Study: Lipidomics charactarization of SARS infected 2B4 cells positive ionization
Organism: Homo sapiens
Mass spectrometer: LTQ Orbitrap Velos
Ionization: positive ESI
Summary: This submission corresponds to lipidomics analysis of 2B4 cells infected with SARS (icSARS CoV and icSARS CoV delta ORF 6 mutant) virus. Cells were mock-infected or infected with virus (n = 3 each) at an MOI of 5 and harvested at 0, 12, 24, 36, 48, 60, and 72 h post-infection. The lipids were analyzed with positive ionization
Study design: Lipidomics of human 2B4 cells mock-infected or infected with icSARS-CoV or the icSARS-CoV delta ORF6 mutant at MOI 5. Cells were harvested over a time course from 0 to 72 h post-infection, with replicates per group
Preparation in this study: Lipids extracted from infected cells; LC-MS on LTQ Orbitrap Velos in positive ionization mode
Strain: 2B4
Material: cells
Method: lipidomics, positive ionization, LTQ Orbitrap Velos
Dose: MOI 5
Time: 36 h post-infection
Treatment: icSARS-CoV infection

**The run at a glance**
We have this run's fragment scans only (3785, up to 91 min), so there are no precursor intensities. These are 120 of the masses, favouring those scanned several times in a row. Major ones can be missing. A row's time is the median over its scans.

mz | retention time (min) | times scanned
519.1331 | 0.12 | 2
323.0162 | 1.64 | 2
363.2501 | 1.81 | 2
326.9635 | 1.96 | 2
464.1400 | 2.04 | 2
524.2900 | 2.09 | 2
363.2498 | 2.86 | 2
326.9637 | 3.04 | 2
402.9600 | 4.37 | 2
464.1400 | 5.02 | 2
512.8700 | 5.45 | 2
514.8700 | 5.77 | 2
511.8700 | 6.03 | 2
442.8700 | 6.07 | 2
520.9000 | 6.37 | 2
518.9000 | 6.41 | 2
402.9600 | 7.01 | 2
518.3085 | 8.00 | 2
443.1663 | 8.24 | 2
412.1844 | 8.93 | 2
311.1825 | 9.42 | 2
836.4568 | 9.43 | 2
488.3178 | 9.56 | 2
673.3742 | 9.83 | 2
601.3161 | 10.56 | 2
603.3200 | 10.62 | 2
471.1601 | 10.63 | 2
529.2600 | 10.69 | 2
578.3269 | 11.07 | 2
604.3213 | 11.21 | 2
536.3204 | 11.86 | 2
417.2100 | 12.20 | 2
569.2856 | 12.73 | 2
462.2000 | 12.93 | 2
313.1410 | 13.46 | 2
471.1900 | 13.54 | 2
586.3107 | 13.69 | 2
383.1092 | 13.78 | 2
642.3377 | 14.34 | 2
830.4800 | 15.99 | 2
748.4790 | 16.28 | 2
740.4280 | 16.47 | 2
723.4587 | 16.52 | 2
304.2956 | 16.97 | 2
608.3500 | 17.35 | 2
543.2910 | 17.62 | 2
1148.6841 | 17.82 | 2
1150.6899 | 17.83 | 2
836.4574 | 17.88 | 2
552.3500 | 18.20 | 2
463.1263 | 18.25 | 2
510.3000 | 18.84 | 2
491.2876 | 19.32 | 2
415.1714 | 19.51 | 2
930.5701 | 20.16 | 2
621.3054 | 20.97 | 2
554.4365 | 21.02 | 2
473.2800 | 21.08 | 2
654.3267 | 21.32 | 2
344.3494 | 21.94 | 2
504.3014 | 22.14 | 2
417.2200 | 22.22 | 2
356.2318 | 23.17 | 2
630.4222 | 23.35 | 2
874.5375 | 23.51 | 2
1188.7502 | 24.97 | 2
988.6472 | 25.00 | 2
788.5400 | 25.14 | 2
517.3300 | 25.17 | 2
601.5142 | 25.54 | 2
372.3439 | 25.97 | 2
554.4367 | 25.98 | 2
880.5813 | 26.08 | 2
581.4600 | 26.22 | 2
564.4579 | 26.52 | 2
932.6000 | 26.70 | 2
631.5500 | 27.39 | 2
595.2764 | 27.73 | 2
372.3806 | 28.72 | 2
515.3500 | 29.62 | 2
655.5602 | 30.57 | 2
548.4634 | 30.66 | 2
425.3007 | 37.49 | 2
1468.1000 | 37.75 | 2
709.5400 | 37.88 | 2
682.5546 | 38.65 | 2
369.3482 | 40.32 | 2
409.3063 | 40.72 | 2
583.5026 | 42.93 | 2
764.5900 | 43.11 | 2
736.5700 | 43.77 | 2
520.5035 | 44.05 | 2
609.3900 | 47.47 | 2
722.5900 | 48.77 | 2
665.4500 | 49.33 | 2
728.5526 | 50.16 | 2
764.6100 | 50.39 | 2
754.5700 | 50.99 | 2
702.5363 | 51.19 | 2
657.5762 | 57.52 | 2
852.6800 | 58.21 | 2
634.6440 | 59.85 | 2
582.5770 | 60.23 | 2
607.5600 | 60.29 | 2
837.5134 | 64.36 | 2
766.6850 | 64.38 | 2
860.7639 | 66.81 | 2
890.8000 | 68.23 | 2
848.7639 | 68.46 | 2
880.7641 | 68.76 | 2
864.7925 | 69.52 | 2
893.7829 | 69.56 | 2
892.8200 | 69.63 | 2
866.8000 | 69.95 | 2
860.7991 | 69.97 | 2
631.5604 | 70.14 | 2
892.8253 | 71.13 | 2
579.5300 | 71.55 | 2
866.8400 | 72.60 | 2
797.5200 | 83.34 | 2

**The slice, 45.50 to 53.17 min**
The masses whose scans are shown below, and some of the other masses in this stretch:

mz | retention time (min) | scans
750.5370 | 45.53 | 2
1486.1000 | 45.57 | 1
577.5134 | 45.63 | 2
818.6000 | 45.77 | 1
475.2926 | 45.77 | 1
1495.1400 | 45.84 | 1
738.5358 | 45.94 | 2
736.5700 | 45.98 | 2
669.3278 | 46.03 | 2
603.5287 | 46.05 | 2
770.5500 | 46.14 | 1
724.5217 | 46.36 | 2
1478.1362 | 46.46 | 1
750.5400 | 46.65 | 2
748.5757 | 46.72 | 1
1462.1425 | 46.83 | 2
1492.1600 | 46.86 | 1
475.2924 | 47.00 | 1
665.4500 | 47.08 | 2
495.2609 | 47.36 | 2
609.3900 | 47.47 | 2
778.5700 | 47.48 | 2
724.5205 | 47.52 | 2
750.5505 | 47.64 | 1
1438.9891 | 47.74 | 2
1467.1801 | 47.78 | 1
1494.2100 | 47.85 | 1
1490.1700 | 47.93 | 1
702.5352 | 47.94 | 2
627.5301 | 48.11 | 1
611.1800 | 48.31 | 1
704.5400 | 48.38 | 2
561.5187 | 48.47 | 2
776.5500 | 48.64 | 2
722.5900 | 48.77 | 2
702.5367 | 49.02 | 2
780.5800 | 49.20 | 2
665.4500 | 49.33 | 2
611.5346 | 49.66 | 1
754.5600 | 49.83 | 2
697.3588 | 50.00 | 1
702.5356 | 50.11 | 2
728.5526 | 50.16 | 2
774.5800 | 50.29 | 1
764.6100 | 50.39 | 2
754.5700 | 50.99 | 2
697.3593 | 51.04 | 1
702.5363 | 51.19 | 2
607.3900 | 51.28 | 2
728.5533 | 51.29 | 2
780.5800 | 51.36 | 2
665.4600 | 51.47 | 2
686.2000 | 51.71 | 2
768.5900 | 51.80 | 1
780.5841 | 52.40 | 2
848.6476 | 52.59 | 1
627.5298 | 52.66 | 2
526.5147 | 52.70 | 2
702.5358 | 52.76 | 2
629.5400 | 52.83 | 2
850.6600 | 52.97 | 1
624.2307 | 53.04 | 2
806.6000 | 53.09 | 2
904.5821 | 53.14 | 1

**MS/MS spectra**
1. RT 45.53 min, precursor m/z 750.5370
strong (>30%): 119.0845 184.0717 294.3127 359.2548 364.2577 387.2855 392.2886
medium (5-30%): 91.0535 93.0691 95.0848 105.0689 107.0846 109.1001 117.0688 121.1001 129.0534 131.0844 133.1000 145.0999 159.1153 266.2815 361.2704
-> Composition C43H77NO7P+; not identified further. Class: Glycerophospholipids.
Peak formulas, by exact mass:
91.0535: C7H7+
93.0691: C7H9+
95.0848: C7H11+
105.0689: C8H9+
107.0846: C8H11+
109.1001: C8H13+
117.0688: C9H9+
119.0845: C9H11+
121.1001: C9H13+
129.0534: C6H9O3+
131.0844: C10H11+
133.1000: C10H13+
145.0999: C11H13+
159.1153: C12H15+
184.0717: C5H15NO4P+
266.2815: C18H36N+
294.3127: C20H40N+
359.2548: C23H35O3+
361.2704: C23H37O3+
364.2577: C18H39NO4P+
387.2855: C25H39O3+
392.2886: C20H43NO4P+

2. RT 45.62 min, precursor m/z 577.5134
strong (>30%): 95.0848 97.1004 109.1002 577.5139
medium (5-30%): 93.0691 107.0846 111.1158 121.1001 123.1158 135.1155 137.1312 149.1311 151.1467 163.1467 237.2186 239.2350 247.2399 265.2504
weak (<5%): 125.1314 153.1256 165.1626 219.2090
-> Composition C37H69O4+; not identified further.
Peak formulas, by exact mass:
93.0691: C7H9+
95.0848: C7H11+
97.1004: C7H13+
107.0846: C8H11+
109.1002: C8H13+
111.1158: C8H15+
121.1001: C9H13+
123.1158: C9H15+
125.1314: C9H17+
135.1155: C10H15+
137.1312: C10H17+
149.1311: C11H17+
151.1467: C11H19+
153.1256: C10H17O+
163.1467: C12H19+
165.1626: C12H21+
219.2090: C16H27+
237.2186: C16H29O+
239.2350: C16H31O+
247.2399: C18H31+
265.2504: C18H33O+
577.5139: C37H69O4+ (precursor)

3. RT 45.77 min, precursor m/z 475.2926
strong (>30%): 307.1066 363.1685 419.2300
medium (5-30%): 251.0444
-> Ion C28H44O4P+, likely [M+H]+ of C28H43O4P; structure open. Class: Organic phosphoric acids and derivatives.
Peak formulas, by exact mass:
251.0444: C12H12O4P+
307.1066: C16H20O4P+
363.1685: C20H28O4P+
419.2300: C24H36O4P+
Possible structures for C28H43O4P [M+H]+ (probability):
bis(2,4-ditert-butylphenyl) hydrogen phosphate, CC(C)(C)c1ccc(OP(=O)(O)Oc2ccc(C(C)(C)C)cc2C(C)(C)C)c(C(C)(C)C)c1 0.36
something else 0.64

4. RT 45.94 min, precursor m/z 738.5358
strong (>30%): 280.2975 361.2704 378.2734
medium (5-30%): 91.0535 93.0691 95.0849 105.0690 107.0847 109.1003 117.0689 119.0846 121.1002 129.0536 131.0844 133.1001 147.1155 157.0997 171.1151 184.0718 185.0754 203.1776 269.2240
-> Composition C42H77NO7P+; not identified further.
Peak formulas, by exact mass:
91.0535: C7H7+
93.0691: C7H9+
95.0849: C7H11+
105.0690: C8H9+
107.0847: C8H11+
109.1003: C8H13+
117.0689: C9H9+
119.0846: C9H11+
121.1002: C9H13+
129.0536: C6H9O3+
131.0844: C10H11+
133.1001: C10H13+
147.1155: C11H15+
157.0997: C12H13+
171.1151: C13H15+
184.0718: C5H15NO4P+
203.1776: C15H23+
269.2240: C20H29+
280.2975: C19H38N+
361.2704: C23H37O3+
378.2734: C19H41NO4P+

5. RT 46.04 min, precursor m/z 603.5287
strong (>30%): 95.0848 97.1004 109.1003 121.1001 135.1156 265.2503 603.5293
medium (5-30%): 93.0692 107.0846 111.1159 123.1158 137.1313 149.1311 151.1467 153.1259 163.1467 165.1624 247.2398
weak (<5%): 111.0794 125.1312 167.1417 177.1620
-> Ion C39H71O4+, likely [M+H-H2O]+ of C39H72O5; structure open. Class: Glycerolipids.
Peak formulas, by exact mass:
93.0692: C7H9+
95.0848: C7H11+
97.1004: C7H13+
107.0846: C8H11+
109.1003: C8H13+
111.0794: C7H11O+
111.1159: C8H15+
121.1001: C9H13+
123.1158: C9H15+
125.1312: C9H17+
135.1156: C10H15+
137.1313: C10H17+
149.1311: C11H17+
151.1467: C11H19+
153.1259: C10H17O+
163.1467: C12H19+
165.1624: C12H21+
167.1417: C11H19O+
177.1620: C13H21+
247.2398: C18H31+
265.2503: C18H33O+
603.5293: C39H71O4+ (precursor)

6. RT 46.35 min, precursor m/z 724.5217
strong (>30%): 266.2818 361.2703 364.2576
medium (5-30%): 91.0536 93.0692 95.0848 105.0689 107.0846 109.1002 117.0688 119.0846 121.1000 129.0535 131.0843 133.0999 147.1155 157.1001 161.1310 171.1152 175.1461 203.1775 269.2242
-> Composition C41H75NO7P+; not identified further. Class: Glycerophospholipids.
Peak formulas, by exact mass:
91.0536: C7H7+
93.0692: C7H9+
95.0848: C7H11+
105.0689: C8H9+
107.0846: C8H11+
109.1002: C8H13+
117.0688: C9H9+
119.0846: C9H11+
121.1000: C9H13+
129.0535: C6H9O3+
131.0843: C10H11+
133.0999: C10H13+
147.1155: C11H15+
157.1001: C12H13+
161.1310: C12H17+
171.1152: C13H15+
175.1461: C13H19+
203.1775: C15H23+
266.2818: C18H36N+
269.2242: C20H29+
361.2703: C23H37O3+
364.2576: C18H39NO4P+

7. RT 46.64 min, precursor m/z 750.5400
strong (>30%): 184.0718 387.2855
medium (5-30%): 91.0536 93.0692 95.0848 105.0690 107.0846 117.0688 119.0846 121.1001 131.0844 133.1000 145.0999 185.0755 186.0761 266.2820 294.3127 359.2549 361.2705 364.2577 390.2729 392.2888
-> Composition C43H77NO7P+; not identified further. Class: Glycerophospholipids.
Peak formulas, by exact mass:
91.0536: C7H7+
93.0692: C7H9+
95.0848: C7H11+
105.0690: C8H9+
107.0846: C8H11+
117.0688: C9H9+
119.0846: C9H11+
121.1001: C9H13+
131.0844: C10H11+
133.1000: C10H13+
145.0999: C11H13+
184.0718: C5H15NO4P+
266.2820: C18H36N+
294.3127: C20H40N+
359.2549: C23H35O3+
361.2705: C23H37O3+
364.2577: C18H39NO4P+
387.2855: C25H39O3+
390.2729: C20H41NO4P+
392.2888: C20H43NO4P+

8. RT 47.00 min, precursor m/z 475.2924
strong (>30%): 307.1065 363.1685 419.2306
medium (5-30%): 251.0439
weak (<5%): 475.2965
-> Ion C28H44O4P+, likely [M+H]+ of C28H43O4P; structure open. Class: Organic phosphoric acids and derivatives.
Peak formulas, by exact mass:
251.0439: C12H12O4P+
307.1065: C16H20O4P+
363.1685: C20H28O4P+
419.2306: C24H36O4P+
475.2965: C28H44O4P+ (precursor)
Possible structures for C28H43O4P [M+H]+ (probability):
bis(2,4-ditert-butylphenyl) hydrogen phosphate, CC(C)(C)c1ccc(OP(=O)(O)Oc2ccc(C(C)(C)C)cc2C(C)(C)C)c(C(C)(C)C)c1 0.36
something else 0.64

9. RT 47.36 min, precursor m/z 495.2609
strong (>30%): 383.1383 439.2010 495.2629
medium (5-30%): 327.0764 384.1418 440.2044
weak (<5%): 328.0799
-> Composition C30H40O4P+; not identified further. Class: Organic phosphoric acids and derivatives.
Peak formulas, by exact mass:
327.0764: C18H16O4P+
383.1383: C22H24O4P+
439.2010: C26H32O4P+
495.2629: C30H40O4P+ (precursor)

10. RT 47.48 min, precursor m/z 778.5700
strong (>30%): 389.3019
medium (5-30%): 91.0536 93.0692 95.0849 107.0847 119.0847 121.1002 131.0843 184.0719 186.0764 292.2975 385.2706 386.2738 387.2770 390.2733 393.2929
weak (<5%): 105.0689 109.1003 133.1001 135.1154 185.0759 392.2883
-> Composition C45H81NO7P+; not identified further.
Peak formulas, by exact mass:
91.0536: C7H7+
93.0692: C7H9+
95.0849: C7H11+
105.0689: C8H9+
107.0847: C8H11+
119.0847: C9H11+
121.1002: C9H13+
131.0843: C10H11+
133.1001: C10H13+
184.0719: C5H15NO4P+
292.2975: C20H38N+
385.2706: C25H37O3+
389.3019: C25H41O3+
390.2733: C20H41NO4P+

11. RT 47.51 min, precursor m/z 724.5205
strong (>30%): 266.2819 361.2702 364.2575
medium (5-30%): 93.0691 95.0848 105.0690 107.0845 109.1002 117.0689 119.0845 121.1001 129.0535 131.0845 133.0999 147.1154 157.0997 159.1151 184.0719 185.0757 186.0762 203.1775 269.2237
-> Composition C41H75NO7P+; not identified further. Class: Glycerophospholipids.
Peak formulas, by exact mass:
93.0691: C7H9+
95.0848: C7H11+
105.0690: C8H9+
107.0845: C8H11+
109.1002: C8H13+
117.0689: C9H9+
119.0845: C9H11+
121.1001: C9H13+
129.0535: C6H9O3+
131.0845: C10H11+
133.0999: C10H13+
147.1154: C11H15+
157.0997: C12H13+
159.1151: C12H15+
184.0719: C5H15NO4P+
203.1775: C15H23+
266.2819: C18H36N+
269.2237: C20H29+
361.2702: C23H37O3+
364.2575: C18H39NO4P+

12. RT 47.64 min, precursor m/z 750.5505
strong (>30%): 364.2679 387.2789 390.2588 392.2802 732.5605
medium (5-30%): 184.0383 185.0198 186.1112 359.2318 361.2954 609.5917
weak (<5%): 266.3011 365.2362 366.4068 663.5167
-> Ranked ion formulas (unconfirmed): C40H82NO7P2+, score 0.40. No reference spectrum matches.

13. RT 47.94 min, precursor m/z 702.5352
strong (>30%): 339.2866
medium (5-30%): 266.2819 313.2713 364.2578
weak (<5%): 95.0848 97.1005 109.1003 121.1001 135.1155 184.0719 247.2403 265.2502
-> Ion C39H77NO7P+, likely [M+H]+ of C39H76NO7P; structure open. Class: Glycerophospholipids.
Peak formulas, by exact mass:
95.0848: C7H11+
121.1001: C9H13+
135.1155: C10H15+
266.2819: C18H36N+
313.2713: C19H37O3+
339.2866: C21H39O3+
364.2578: C18H39NO4P+

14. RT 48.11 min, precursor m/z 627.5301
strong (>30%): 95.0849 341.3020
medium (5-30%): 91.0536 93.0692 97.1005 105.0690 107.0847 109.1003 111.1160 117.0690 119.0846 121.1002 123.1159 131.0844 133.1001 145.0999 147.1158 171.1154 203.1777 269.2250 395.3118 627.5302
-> Ion C41H71O4+, likely [M+H-H2O]+ of C41H72O5; structure open. Class: Glycerolipids.
Peak formulas, by exact mass:
91.0536: C7H7+
93.0692: C7H9+
95.0849: C7H11+
97.1005: C7H13+
105.0690: C8H9+
107.0847: C8H11+
109.1003: C8H13+
111.1160: C8H15+
117.0690: C9H9+
119.0846: C9H11+
121.1002: C9H13+
123.1159: C9H15+
131.0844: C10H11+
133.1001: C10H13+
145.0999: C11H13+
147.1158: C11H15+
171.1154: C13H15+
203.1777: C15H23+
269.2250: C20H29+
341.3020: C21H41O3+
395.3118: C24H43O4+
627.5302: C41H71O4+ (precursor)

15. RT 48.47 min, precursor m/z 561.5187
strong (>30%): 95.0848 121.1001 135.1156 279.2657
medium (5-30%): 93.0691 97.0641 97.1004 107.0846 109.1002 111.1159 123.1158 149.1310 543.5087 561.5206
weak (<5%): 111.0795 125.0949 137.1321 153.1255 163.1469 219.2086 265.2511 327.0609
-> Best ion formula, uncertain: C37H69O3+.
Peak formulas, by exact mass:
93.0691: C7H9+
95.0848: C7H11+
97.0641: C6H9O+
97.1004: C7H13+
107.0846: C8H11+
109.1002: C8H13+
111.0795: C7H11O+
111.1159: C8H15+
121.1001: C9H13+
123.1158: C9H15+
135.1156: C10H15+
149.1310: C11H17+
163.1469: C12H19+
265.2511: C18H33O+
279.2657: C19H35O+
543.5087: C37H67O2+
561.5206: C37H69O3+ (precursor)

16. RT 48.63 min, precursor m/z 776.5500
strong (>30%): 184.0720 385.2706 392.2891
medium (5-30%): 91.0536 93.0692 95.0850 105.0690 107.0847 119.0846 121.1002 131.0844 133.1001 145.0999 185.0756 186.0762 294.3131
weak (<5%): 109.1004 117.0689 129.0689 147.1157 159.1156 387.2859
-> Composition C45H79NO7P+; not identified further. Class: Glycerophospholipids.
Peak formulas, by exact mass:
91.0536: C7H7+
93.0692: C7H9+
95.0850: C7H11+
105.0690: C8H9+
107.0847: C8H11+
117.0689: C9H9+
119.0846: C9H11+
121.1002: C9H13+
131.0844: C10H11+
133.1001: C10H13+
145.0999: C11H13+
159.1156: C12H15+
184.0720: C5H15NO4P+
294.3131: C20H40N+
385.2706: C25H37O3+
387.2859: C25H39O3+
392.2891: C20H43NO4P+

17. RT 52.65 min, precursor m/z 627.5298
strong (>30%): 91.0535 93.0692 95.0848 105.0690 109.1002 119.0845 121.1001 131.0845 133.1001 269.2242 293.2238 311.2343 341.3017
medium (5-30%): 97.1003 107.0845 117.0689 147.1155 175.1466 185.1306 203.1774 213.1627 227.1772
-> Ion C41H71O4+, likely [M+H-H2O]+ of C41H72O5; structure open. Class: Glycerolipids.
Peak formulas, by exact mass:
91.0535: C7H7+
93.0692: C7H9+
95.0848: C7H11+
97.1003: C7H13+
105.0690: C8H9+
107.0845: C8H11+
109.1002: C8H13+
117.0689: C9H9+
119.0845: C9H11+
121.1001: C9H13+
131.0845: C10H11+
133.1001: C10H13+
147.1155: C11H15+
175.1466: C13H19+
185.1306: C14H17+
203.1774: C15H23+
213.1627: C16H21+
227.1772: C17H23+
269.2242: C20H29+
293.2238: C22H29+
311.2343: C22H31O+
341.3017: C21H41O3+

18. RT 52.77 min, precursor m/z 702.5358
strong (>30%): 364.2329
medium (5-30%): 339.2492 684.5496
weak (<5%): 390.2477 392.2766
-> Best ion formula, uncertain: C39H77NO7P+. A better scan would help confirm this.

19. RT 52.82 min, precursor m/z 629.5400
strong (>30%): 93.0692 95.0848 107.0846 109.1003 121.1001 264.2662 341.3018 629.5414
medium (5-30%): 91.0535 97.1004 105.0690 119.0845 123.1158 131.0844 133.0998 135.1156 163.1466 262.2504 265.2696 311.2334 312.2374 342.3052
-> Ranked ion formulas (unconfirmed): C36H73N2O6+, score 0.62. Assuming C36H73N2O6+: peaks explained: 341.3018 C21H41O3+, 311.2334 C22H31O+, 264.2662 C18H34N+, 262.2504 C18H32N+, 163.1466 C12H19+, 135.1156 C10H15+, 133.0998 C10H13+, 131.0844 C10H11+, 123.1158 C9H15+, 121.1001 C9H13+, 119.0845 C9H11+, 109.1003 C8H13+, 107.0846 C8H11+, 105.0690 C8H9+, 97.1004 C7H13+, 95.0848 C7H11+, 93.0692 C7H9+, 91.0535 C7H7+. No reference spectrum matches.

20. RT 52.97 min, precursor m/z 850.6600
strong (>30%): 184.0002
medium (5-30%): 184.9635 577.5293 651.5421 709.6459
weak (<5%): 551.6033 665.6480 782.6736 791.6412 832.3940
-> Best ion formula, uncertain: C50H93NO7P+. A better scan would help confirm this.

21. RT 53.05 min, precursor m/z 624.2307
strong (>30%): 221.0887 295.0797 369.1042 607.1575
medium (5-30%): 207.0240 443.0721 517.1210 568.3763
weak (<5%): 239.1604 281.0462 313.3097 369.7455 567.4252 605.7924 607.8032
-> Reads as siloxane background ion. A better scan would help confirm this.

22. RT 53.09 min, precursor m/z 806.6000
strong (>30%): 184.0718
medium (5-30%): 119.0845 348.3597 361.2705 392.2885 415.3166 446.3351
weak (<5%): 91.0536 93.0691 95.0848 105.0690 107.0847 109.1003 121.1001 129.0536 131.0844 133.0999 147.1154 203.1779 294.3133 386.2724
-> Best ion formula, uncertain: C47H85NO7P+.
Peak formulas, by exact mass:
95.0848: C7H11+
119.0845: C9H11+
184.0718: C5H15NO4P+
348.3597: C24H46N+
361.2705: C23H37O3+
392.2885: C20H43NO4P+
415.3166: C27H43O3+
446.3351: C24H49NO4P+

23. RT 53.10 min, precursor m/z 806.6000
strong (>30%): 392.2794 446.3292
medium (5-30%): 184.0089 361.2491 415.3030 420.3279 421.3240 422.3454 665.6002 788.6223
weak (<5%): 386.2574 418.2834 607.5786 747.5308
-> Best ion formula, uncertain: C47H85NO7P+. A better scan would help confirm this.

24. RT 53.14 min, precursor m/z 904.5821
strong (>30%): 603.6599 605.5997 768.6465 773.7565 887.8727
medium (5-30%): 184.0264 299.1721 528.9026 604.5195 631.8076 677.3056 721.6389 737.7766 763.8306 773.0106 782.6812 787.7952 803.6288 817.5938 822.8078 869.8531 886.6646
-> Best ion formula, uncertain: C47H87NO13P+. A better scan would help confirm this. Much of the strong signal is not assigned to this ion.

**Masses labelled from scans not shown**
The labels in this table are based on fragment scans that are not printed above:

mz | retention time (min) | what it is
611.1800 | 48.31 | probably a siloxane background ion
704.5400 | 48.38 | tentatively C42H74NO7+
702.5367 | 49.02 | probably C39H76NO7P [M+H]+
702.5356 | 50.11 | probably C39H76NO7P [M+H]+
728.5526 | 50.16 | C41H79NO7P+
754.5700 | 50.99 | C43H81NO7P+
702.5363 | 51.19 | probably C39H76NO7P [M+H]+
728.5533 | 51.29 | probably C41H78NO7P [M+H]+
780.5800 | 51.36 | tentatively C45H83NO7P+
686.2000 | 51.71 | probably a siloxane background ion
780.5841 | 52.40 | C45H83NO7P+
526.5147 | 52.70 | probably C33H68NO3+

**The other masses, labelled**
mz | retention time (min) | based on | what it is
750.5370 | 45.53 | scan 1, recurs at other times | C43H77NO7P+ (perhaps background, or a peak's tail)
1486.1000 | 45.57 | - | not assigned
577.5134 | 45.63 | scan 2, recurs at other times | C37H69O4+ (perhaps background, or a peak's tail)
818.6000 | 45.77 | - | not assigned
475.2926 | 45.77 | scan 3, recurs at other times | probably C28H43O4P [M+H]+ (perhaps background, or a peak's tail)
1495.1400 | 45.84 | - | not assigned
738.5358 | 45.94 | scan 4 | C42H77NO7P+
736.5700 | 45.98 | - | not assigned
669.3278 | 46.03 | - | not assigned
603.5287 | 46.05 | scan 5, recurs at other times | probably C39H72O5 [M+H-H2O]+ (perhaps background, or a peak's tail)
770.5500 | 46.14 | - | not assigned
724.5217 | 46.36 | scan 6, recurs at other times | C41H75NO7P+ (perhaps background, or a peak's tail)
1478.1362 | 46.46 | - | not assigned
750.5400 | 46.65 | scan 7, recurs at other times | C43H77NO7P+ (perhaps background, or a peak's tail)
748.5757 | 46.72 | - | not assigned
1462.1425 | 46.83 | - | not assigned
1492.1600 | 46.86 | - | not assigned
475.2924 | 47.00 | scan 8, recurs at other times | probably C28H43O4P [M+H]+ (perhaps background, or a peak's tail)
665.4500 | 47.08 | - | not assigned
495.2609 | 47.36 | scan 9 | C30H40O4P+
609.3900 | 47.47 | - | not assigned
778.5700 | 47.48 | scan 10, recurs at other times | C45H81NO7P+ (perhaps background, or a peak's tail)
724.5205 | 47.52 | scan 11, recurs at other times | C41H75NO7P+ (perhaps background, or a peak's tail)
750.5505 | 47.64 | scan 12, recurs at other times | not assigned (perhaps background, or a peak's tail)
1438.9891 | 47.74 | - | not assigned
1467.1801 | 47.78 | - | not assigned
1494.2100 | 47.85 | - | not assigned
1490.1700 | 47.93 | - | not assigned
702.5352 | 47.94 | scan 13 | probably C39H76NO7P [M+H]+
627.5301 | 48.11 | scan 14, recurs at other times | probably C41H72O5 [M+H-H2O]+ (perhaps background, or a peak's tail)
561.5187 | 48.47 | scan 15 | tentatively C37H69O3+
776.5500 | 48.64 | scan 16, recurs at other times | C45H79NO7P+ (perhaps background, or a peak's tail)
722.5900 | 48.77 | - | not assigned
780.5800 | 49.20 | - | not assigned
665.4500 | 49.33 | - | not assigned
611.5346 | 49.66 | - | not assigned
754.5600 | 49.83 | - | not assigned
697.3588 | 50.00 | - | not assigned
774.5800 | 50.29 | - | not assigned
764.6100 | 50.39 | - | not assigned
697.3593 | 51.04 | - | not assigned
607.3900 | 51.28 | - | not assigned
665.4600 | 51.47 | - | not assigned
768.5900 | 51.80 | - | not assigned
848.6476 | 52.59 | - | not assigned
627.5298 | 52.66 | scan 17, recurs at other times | probably C41H72O5 [M+H-H2O]+ (perhaps background, or a peak's tail)
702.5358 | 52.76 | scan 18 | tentatively C39H77NO7P+
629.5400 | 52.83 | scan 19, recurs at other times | not assigned (perhaps background, or a peak's tail)
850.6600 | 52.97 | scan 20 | tentatively C50H93NO7P+
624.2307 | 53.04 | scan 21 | probably a siloxane background ion
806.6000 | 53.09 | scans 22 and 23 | tentatively C47H85NO7P+
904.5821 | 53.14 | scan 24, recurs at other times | tentatively C47H87NO13P+ (the spectrum may be mixed) (perhaps background, or a peak's tail)